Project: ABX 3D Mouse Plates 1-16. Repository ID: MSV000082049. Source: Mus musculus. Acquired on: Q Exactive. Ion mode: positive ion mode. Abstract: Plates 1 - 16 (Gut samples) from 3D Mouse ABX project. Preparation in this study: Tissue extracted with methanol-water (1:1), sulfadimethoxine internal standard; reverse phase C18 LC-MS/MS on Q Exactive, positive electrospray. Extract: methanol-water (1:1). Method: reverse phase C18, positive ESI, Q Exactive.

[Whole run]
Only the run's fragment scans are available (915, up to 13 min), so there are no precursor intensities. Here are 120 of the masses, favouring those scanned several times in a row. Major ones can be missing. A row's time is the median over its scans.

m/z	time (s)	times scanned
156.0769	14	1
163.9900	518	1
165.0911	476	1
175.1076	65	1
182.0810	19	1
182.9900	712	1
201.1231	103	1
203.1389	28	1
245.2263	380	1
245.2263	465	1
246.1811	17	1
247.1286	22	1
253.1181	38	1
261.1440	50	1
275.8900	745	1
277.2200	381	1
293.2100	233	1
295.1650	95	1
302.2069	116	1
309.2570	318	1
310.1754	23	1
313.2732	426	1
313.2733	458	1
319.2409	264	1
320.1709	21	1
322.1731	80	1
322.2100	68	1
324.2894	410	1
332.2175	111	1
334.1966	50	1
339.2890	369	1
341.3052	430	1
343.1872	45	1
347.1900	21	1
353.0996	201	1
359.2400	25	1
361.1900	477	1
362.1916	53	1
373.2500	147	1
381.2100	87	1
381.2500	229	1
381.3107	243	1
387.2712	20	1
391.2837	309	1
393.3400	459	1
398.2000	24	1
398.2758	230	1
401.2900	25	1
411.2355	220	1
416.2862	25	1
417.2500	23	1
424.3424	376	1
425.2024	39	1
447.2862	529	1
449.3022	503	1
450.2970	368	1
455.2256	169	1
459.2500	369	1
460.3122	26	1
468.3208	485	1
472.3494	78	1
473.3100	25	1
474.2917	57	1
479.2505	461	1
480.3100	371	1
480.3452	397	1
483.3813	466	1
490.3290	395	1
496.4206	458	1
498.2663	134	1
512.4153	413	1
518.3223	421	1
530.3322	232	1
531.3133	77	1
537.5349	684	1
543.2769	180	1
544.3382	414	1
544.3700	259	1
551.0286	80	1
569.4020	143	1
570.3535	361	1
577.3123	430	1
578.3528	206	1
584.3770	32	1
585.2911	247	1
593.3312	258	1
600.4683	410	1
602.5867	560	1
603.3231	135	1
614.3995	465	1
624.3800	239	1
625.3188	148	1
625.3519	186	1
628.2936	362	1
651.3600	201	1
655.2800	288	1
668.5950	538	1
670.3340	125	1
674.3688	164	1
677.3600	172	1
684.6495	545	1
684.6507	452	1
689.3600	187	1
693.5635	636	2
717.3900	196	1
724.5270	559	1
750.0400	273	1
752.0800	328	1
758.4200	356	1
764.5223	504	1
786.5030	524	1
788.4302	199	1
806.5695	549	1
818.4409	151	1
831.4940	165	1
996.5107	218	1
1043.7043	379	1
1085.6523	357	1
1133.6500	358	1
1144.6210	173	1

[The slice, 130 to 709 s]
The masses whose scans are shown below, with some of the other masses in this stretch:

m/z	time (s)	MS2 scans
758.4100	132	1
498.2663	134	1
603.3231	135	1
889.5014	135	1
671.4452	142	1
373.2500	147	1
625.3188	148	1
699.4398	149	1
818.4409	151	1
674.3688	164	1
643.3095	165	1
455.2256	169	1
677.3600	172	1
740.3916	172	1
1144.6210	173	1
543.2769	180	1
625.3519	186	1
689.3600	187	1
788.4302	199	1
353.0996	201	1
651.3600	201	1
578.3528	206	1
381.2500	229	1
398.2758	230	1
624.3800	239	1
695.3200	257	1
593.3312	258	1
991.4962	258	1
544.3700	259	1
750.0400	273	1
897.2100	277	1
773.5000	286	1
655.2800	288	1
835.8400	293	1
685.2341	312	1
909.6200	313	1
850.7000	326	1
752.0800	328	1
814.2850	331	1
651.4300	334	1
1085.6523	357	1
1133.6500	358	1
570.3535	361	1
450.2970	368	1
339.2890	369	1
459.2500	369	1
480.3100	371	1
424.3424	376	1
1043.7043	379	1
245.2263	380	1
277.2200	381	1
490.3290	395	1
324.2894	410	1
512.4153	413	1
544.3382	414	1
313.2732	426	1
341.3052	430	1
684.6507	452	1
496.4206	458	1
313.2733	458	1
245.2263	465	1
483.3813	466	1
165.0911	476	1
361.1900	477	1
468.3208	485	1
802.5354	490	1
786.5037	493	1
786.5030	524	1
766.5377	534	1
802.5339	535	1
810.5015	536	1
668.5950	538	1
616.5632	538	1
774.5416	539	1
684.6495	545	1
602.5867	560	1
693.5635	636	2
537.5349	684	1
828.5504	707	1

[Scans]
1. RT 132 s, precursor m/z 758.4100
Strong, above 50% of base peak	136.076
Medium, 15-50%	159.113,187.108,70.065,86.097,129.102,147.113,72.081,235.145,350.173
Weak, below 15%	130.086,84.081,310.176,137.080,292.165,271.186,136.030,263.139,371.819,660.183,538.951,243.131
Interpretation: Small ions: 159.113 C7H15N2O2+, 147.113 C6H15N2O2+, 136.076 C8H10NO+, 130.086 C6H12NO2+, 86.097 C5H12N+, 84.081 C5H10N+, 72.081 C4H10N+, 70.065 C4H8N+. No confident formula. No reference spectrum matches.

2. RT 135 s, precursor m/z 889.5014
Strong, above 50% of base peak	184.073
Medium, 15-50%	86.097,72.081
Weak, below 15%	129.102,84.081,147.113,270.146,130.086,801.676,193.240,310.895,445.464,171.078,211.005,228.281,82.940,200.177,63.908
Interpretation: Small ions: 147.113 C6H15N2O2+, 130.086 C6H12NO2+, 86.097 C5H12N+, 84.081 C5H10N+, 72.081 C4H10N+. No confident formula. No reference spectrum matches.

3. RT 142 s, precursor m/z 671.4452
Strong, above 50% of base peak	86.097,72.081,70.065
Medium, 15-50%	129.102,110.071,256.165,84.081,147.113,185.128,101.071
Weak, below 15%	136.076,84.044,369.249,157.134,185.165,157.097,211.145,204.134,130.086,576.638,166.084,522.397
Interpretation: Small ions: 157.134 C8H17N2O+, 157.097 C7H13N2O2+, 147.113 C6H15N2O2+, 136.076 C8H10NO+, 130.086 C6H12NO2+, 110.071 C5H8N3+, 101.071 C4H9N2O+, 86.097 C5H12N+, 84.081 C5H10N+, 84.044 C4H6NO+, 72.081 C4H10N+, 70.065 C4H8N+. No confident formula. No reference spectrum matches.

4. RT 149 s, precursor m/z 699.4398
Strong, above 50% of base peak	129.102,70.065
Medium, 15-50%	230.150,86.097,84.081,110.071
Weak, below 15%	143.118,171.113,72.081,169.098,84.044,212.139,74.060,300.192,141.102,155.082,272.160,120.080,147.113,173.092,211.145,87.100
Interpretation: Small ions: 171.113 C8H15N2O2+, 169.098 C8H13N2O2+, 143.118 C7H15N2O+, 110.071 C5H8N3+, 86.097 C5H12N+, 84.081 C5H10N+, 84.044 C4H6NO+, 74.060 C3H8NO+, 72.081 C4H10N+, 70.065 C4H8N+. No confident formula. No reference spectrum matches.

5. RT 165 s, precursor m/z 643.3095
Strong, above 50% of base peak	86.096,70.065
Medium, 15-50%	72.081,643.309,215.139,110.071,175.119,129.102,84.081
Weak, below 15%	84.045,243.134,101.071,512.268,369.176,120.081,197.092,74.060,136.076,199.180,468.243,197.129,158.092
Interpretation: Likely formula C26H48N6O9S ([M+Na]+, ion C26H48N6NaO9S+). This ion alone may not settle the call.
Peak formulas, by exact mass:
643.309 precursor
215.139 C10H19N2O3+
199.180 C11H23N2O+
197.129 C10H17N2O2+
197.092 C9H13N2O3+
175.119 C6H15N4O2+
158.092 C6H12N3O2+
136.076 C8H10NO+
120.081 C8H10N+
110.071 C5H8N3+
101.071 C4H9N2O+
86.096 C5H12N+
84.081 C5H10N+
84.045 C4H6NO+
74.060 C3H8NO+
72.081 C4H10N+
70.065 C4H8N+

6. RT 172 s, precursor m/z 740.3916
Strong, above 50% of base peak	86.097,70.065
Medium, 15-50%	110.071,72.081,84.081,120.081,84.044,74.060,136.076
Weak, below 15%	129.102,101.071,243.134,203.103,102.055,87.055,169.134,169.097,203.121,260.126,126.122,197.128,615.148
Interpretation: Small ions: 169.134 C9H17N2O+, 136.076 C8H10NO+, 120.081 C8H10N+, 110.071 C5H8N3+, 102.055 C4H8NO2+, 101.071 C4H9N2O+, 87.055 C3H7N2O+, 86.097 C5H12N+, 84.081 C5H10N+, 84.044 C4H6NO+, 74.060 C3H8NO+, 72.081 C4H10N+, 70.065 C4H8N+. No confident formula. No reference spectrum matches.

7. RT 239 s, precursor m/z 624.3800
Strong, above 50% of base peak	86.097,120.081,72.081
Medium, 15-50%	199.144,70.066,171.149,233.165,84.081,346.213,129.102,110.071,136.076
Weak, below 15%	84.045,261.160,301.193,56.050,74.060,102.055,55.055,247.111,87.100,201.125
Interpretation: Small ions: 171.149 C9H19N2O+, 136.076 C8H10NO+, 120.081 C8H10N+, 110.071 C5H8N3+, 86.097 C5H12N+, 84.081 C5H10N+, 84.045 C4H6NO+, 72.081 C4H10N+, 70.066 C4H8N+. No confident formula. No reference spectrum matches.

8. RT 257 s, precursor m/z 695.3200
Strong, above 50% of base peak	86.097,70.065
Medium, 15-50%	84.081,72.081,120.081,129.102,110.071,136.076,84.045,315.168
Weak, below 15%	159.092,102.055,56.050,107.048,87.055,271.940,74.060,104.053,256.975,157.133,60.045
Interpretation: Small ions: 159.092 C10H11N2+, 136.076 C8H10NO+, 120.081 C8H10N+, 110.071 C5H8N3+, 102.055 C4H8NO2+, 87.055 C3H7N2O+, 86.097 C5H12N+, 84.081 C5H10N+, 84.045 C4H6NO+, 72.081 C4H10N+, 70.065 C4H8N+, 56.050 C3H6N+. No confident formula. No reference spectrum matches.

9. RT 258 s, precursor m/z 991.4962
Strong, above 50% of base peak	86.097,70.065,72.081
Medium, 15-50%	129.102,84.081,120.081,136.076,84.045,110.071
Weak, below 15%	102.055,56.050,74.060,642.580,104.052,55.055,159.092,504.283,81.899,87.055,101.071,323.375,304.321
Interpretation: Small ions: 159.092 C10H11N2+, 136.076 C8H10NO+, 120.081 C8H10N+, 110.071 C5H8N3+, 102.055 C4H8NO2+, 86.097 C5H12N+, 84.081 C5H10N+, 84.045 C4H6NO+, 74.060 C3H8NO+, 72.081 C4H10N+, 70.065 C4H8N+, 56.050 C3H6N+, 55.055 C4H7+. No confident formula. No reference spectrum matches.

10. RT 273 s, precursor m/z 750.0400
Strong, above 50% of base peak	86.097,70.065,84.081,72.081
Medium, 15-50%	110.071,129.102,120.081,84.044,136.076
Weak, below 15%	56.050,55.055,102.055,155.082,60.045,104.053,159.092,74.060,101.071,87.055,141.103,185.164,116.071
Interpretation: Small ions: 159.092 C10H11N2+, 155.082 C7H11N2O2+, 136.076 C8H10NO+, 120.081 C8H10N+, 110.071 C5H8N3+, 102.055 C4H8NO2+, 86.097 C5H12N+, 84.081 C5H10N+, 84.044 C4H6NO+, 74.060 C3H8NO+, 72.081 C4H10N+, 70.065 C4H8N+, 60.045 C2H6NO+, 56.050 C3H6N+, 55.055 C4H7+. No confident formula. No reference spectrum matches.

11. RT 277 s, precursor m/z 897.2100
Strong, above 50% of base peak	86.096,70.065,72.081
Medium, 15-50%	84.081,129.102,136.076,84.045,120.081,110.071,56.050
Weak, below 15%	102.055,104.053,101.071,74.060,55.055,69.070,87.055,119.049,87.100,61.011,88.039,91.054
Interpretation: Small ions: 136.076 C8H10NO+, 120.081 C8H10N+, 110.071 C5H8N3+, 102.055 C4H8NO2+, 101.071 C4H9N2O+, 87.055 C3H7N2O+, 86.096 C5H12N+, 84.081 C5H10N+, 84.045 C4H6NO+, 74.060 C3H8NO+, 72.081 C4H10N+, 70.065 C4H8N+, 69.070 C5H9+, 56.050 C3H6N+, 55.055 C4H7+. No confident formula. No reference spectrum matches.

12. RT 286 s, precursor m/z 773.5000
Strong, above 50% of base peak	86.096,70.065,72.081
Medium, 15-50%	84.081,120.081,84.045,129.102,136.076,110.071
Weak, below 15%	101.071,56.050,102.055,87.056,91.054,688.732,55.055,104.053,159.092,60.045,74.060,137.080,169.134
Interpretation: Small ions: 136.076 C8H10NO+, 120.081 C8H10N+, 110.071 C5H8N3+, 102.055 C4H8NO2+, 101.071 C4H9N2O+, 91.054 C7H7+, 87.056 C3H7N2O+, 86.096 C5H12N+, 84.081 C5H10N+, 84.045 C4H6NO+, 72.081 C4H10N+, 70.065 C4H8N+, 56.050 C3H6N+, 55.055 C4H7+. No confident formula. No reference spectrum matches.

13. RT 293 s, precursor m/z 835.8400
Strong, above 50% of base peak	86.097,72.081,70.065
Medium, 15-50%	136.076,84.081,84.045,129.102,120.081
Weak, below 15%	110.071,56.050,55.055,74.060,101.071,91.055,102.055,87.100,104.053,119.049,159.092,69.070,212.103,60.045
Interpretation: Small ions: 159.092 C10H11N2+, 136.076 C8H10NO+, 120.081 C8H10N+, 110.071 C5H8N3+, 102.055 C4H8NO2+, 101.071 C4H9N2O+, 91.055 C7H7+, 86.097 C5H12N+, 84.081 C5H10N+, 84.045 C4H6NO+, 74.060 C3H8NO+, 72.081 C4H10N+, 70.065 C4H8N+, 69.070 C5H9+, 56.050 C3H6N+, 55.055 C4H7+. No confident formula. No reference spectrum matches.

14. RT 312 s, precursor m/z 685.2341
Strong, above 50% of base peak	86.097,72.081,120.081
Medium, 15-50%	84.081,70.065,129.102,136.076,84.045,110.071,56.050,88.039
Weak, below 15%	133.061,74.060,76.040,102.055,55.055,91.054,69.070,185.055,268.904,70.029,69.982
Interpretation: Small ions: 136.076 C8H10NO+, 120.081 C8H10N+, 110.071 C5H8N3+, 102.055 C4H8NO2+, 91.054 C7H7+, 88.039 C3H6NO2+, 86.097 C5H12N+, 84.081 C5H10N+, 84.045 C4H6NO+, 76.040 C2H6NO2+, 74.060 C3H8NO+, 72.081 C4H10N+, 70.065 C4H8N+, 69.070 C5H9+, 56.050 C3H6N+, 55.055 C4H7+. No confident formula. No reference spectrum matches.

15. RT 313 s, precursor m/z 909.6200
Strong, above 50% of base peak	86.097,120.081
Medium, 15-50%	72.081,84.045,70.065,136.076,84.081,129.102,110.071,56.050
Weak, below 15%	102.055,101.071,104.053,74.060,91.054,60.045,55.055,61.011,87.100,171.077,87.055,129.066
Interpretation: Small ions: 136.076 C8H10NO+, 120.081 C8H10N+, 110.071 C5H8N3+, 102.055 C4H8NO2+, 101.071 C4H9N2O+, 91.054 C7H7+, 86.097 C5H12N+, 84.081 C5H10N+, 84.045 C4H6NO+, 74.060 C3H8NO+, 72.081 C4H10N+, 70.065 C4H8N+, 60.045 C2H6NO+, 56.050 C3H6N+, 55.055 C4H7+. No confident formula. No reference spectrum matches.

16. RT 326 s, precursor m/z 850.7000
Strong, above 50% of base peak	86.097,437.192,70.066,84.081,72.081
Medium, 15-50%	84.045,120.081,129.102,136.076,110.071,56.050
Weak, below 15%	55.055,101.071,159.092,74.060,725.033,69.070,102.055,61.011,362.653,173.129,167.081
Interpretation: Small ions: 159.092 C10H11N2+, 136.076 C8H10NO+, 120.081 C8H10N+, 110.071 C5H8N3+, 101.071 C4H9N2O+, 86.097 C5H12N+, 84.081 C5H10N+, 84.045 C4H6NO+, 74.060 C3H8NO+, 72.081 C4H10N+, 70.066 C4H8N+, 69.070 C5H9+, 56.050 C3H6N+, 55.055 C4H7+. No confident formula. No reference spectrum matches.

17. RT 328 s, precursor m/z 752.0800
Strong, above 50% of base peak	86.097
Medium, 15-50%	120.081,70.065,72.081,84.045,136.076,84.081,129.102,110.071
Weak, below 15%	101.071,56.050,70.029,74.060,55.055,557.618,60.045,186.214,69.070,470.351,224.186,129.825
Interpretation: Small ions: 136.076 C8H10NO+, 120.081 C8H10N+, 110.071 C5H8N3+, 101.071 C4H9N2O+, 86.097 C5H12N+, 84.081 C5H10N+, 84.045 C4H6NO+, 74.060 C3H8NO+, 72.081 C4H10N+, 70.065 C4H8N+, 70.029 C3H4NO+, 60.045 C2H6NO+, 56.050 C3H6N+, 55.055 C4H7+. No confident formula. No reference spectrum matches.

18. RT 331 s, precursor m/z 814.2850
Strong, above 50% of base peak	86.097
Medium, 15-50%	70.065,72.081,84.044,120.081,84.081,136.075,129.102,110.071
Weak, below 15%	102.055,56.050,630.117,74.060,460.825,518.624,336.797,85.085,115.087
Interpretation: Small ions: 120.081 C8H10N+, 110.071 C5H8N3+, 102.055 C4H8NO2+, 86.097 C5H12N+, 84.081 C5H10N+, 84.044 C4H6NO+, 74.060 C3H8NO+, 72.081 C4H10N+, 70.065 C4H8N+, 56.050 C3H6N+. No confident formula. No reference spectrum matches.

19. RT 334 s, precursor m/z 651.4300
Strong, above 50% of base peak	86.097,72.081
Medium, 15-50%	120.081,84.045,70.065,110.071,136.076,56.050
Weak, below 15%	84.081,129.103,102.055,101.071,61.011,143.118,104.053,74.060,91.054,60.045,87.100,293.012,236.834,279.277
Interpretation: Small ions: 143.118 C7H15N2O+, 136.076 C8H10NO+, 120.081 C8H10N+, 110.071 C5H8N3+, 102.055 C4H8NO2+, 101.071 C4H9N2O+, 91.054 C7H7+, 86.097 C5H12N+, 84.081 C5H10N+, 84.045 C4H6NO+, 74.060 C3H8NO+, 72.081 C4H10N+, 70.065 C4H8N+, 56.050 C3H6N+. No confident formula. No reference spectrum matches.

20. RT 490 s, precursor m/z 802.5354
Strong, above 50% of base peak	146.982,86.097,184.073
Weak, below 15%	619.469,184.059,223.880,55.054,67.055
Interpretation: Composition C44H78NNaO8P+; not identified further.
Peak formulas, by exact mass:
184.059 C6H11NNaO4+
146.982 C2H5NaO4P+
86.097 C5H12N+
67.055 C5H7+
55.054 C4H7+

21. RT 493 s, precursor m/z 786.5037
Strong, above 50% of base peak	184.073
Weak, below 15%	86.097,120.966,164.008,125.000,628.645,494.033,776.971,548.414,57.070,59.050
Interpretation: Best ion formula, uncertain: C43H74NNaO8P+.
Peak formulas, by exact mass:
164.008 C2H8NNaO4P+
86.097 C5H12N+

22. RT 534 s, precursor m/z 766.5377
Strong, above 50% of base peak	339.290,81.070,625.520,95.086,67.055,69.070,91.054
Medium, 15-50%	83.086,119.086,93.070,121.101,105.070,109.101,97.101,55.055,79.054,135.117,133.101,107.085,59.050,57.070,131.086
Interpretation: Level 3: PE 38:5 | C43H76NO8P | [M+H]+. Only the total of carbons and double bonds is known.
Peak formulas, by exact mass:
625.520 C41H69O4+
339.290 C21H39O3+
135.117 C10H15+
133.101 C10H13+
131.086 C10H11+
121.101 C9H13+
119.086 C9H11+
109.101 C8H13+
107.085 C8H11+
105.070 C8H9+
97.101 C7H13+
95.086 C7H11+
93.070 C7H9+
91.054 C7H7+
83.086 C6H11+
81.070 C6H9+
79.054 C6H7+
69.070 C5H9+
67.055 C5H7+
59.050 C3H7O+
57.070 C4H9+
55.055 C4H7+

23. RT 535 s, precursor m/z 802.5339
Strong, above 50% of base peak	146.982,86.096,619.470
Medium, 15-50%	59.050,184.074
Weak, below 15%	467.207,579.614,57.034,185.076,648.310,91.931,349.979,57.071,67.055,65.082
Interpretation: Best ion formula, uncertain: C44H78NNaO8P+.
Peak formulas, by exact mass:
146.982 C2H5NaO4P+
86.096 C5H12N+
67.055 C5H7+
59.050 C3H7O+
57.071 C4H9+
57.034 C3H5O+

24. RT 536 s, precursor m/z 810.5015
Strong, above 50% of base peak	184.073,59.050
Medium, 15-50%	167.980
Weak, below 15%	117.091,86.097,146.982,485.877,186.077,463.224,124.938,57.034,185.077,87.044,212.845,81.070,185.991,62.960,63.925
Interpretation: Appears at about the same time as scan 22, and the two masses fit one molecule, C43H76NO8P, as [M+H]+ there and [M+2Na-H]+ here. Without that clue: Small ions: 117.091 C6H13O2+, 87.044 C4H7O2+, 86.097 C5H12N+, 81.070 C6H9+, 59.050 C3H7O+, 57.034 C3H5O+. No confident formula. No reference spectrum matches.

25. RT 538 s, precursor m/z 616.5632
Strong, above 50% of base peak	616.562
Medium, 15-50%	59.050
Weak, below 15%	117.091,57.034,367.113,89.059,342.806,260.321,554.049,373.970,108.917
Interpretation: Small ions: 117.091 C6H13O2+, 89.059 C4H9O2+, 59.050 C3H7O+, 57.034 C3H5O+. Candidate ion formulas, none certain: C40H74NO3+ 0.19. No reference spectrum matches.

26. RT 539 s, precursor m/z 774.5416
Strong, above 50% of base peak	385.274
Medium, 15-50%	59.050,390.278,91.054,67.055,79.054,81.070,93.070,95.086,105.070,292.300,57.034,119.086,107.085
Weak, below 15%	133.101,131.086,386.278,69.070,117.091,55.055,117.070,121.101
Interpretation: C45H76NO7P, [M+H]+: PE O-40:8 or an isomer (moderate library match).
Peak formulas, by exact mass:
385.274 C25H37O3+
292.300 C20H38N+
133.101 C10H13+
131.086 C10H11+
121.101 C9H13+
119.086 C9H11+
117.070 C9H9+
107.085 C8H11+
105.070 C8H9+
95.086 C7H11+
93.070 C7H9+
91.054 C7H7+

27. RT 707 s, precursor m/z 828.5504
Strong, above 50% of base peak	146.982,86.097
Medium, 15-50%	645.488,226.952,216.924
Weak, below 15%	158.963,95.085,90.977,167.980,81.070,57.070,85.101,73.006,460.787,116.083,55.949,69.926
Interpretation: Likely formula C46H80NO8P ([M+Na]+, ion C46H80NNaO8P+).
Peak formulas, by exact mass:
146.982 C2H5NaO4P+
95.085 C7H11+
86.097 C5H12N+
85.101 C6H13+
81.070 C6H9+
57.070 C4H9+

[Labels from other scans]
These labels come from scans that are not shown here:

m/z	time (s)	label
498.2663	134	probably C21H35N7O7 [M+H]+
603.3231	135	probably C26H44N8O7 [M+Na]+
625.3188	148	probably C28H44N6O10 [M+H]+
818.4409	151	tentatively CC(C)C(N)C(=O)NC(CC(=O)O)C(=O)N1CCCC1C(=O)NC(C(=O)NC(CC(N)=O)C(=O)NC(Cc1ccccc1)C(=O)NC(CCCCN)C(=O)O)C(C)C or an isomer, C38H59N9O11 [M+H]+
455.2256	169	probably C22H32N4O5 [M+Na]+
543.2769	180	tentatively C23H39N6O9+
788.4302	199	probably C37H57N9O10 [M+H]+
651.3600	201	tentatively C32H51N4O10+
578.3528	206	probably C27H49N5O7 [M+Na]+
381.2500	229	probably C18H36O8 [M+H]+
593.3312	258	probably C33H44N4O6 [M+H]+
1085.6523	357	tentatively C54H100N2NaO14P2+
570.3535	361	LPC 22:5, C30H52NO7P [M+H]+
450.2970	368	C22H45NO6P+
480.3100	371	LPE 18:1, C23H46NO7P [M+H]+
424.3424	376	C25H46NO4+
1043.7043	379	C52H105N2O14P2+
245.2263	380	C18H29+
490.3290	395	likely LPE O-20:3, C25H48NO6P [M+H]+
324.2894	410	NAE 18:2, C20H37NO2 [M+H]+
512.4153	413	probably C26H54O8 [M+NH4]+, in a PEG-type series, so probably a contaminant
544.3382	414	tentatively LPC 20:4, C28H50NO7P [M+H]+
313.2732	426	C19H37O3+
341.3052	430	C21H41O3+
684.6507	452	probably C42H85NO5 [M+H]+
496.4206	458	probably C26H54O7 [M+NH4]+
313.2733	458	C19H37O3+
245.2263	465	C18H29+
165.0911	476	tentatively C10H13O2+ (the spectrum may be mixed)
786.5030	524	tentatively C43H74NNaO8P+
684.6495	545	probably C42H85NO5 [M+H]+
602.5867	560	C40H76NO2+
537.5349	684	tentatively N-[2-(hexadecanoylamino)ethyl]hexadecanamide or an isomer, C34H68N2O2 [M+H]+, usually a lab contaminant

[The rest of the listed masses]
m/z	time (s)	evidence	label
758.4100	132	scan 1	no label
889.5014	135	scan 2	no label
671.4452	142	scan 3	no label
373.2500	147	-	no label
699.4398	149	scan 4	no label
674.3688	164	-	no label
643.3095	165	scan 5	probably C26H48N6O9S [M+Na]+
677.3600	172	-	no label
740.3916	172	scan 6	no label
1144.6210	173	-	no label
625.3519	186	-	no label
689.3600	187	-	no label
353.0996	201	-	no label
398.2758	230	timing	probably [M+NH4]+ of the molecule that gives 381.2500 (C18H36O8)
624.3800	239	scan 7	no label
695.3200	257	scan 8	no label
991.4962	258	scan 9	no label
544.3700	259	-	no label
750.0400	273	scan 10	no label
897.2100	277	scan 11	no label
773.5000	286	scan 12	no label
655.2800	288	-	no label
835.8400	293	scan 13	no label
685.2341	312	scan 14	no label
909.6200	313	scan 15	no label
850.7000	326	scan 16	no label
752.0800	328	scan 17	no label
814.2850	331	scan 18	no label
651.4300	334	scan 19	no label
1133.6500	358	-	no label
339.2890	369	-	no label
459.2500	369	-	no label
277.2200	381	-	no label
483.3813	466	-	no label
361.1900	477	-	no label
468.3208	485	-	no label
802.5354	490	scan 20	C44H78NNaO8P+
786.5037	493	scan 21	tentatively C43H74NNaO8P+
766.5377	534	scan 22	PE 38:5, C43H76NO8P [M+H]+
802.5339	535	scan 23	tentatively C44H78NNaO8P+
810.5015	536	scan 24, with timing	probably [M+2Na-H]+ of the molecule that gives 766.5377 (PE 38:5)
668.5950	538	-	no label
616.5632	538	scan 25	no label
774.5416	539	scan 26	tentatively PE O-40:8 or an isomer, C45H76NO7P [M+H]+
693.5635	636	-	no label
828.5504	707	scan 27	probably C46H80NO8P [M+Na]+

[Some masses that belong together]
- At 229 s, 2 masses probably come from one molecule, C18H36O8: 381.2500 [M+H]+ and 398.2758 [M+NH4]+.
- At 534 s, 2 masses probably come from one molecule, PE 38:5 (C43H76NO8P): 766.5377 [M+H]+ and 810.5015 [M+2Na-H]+.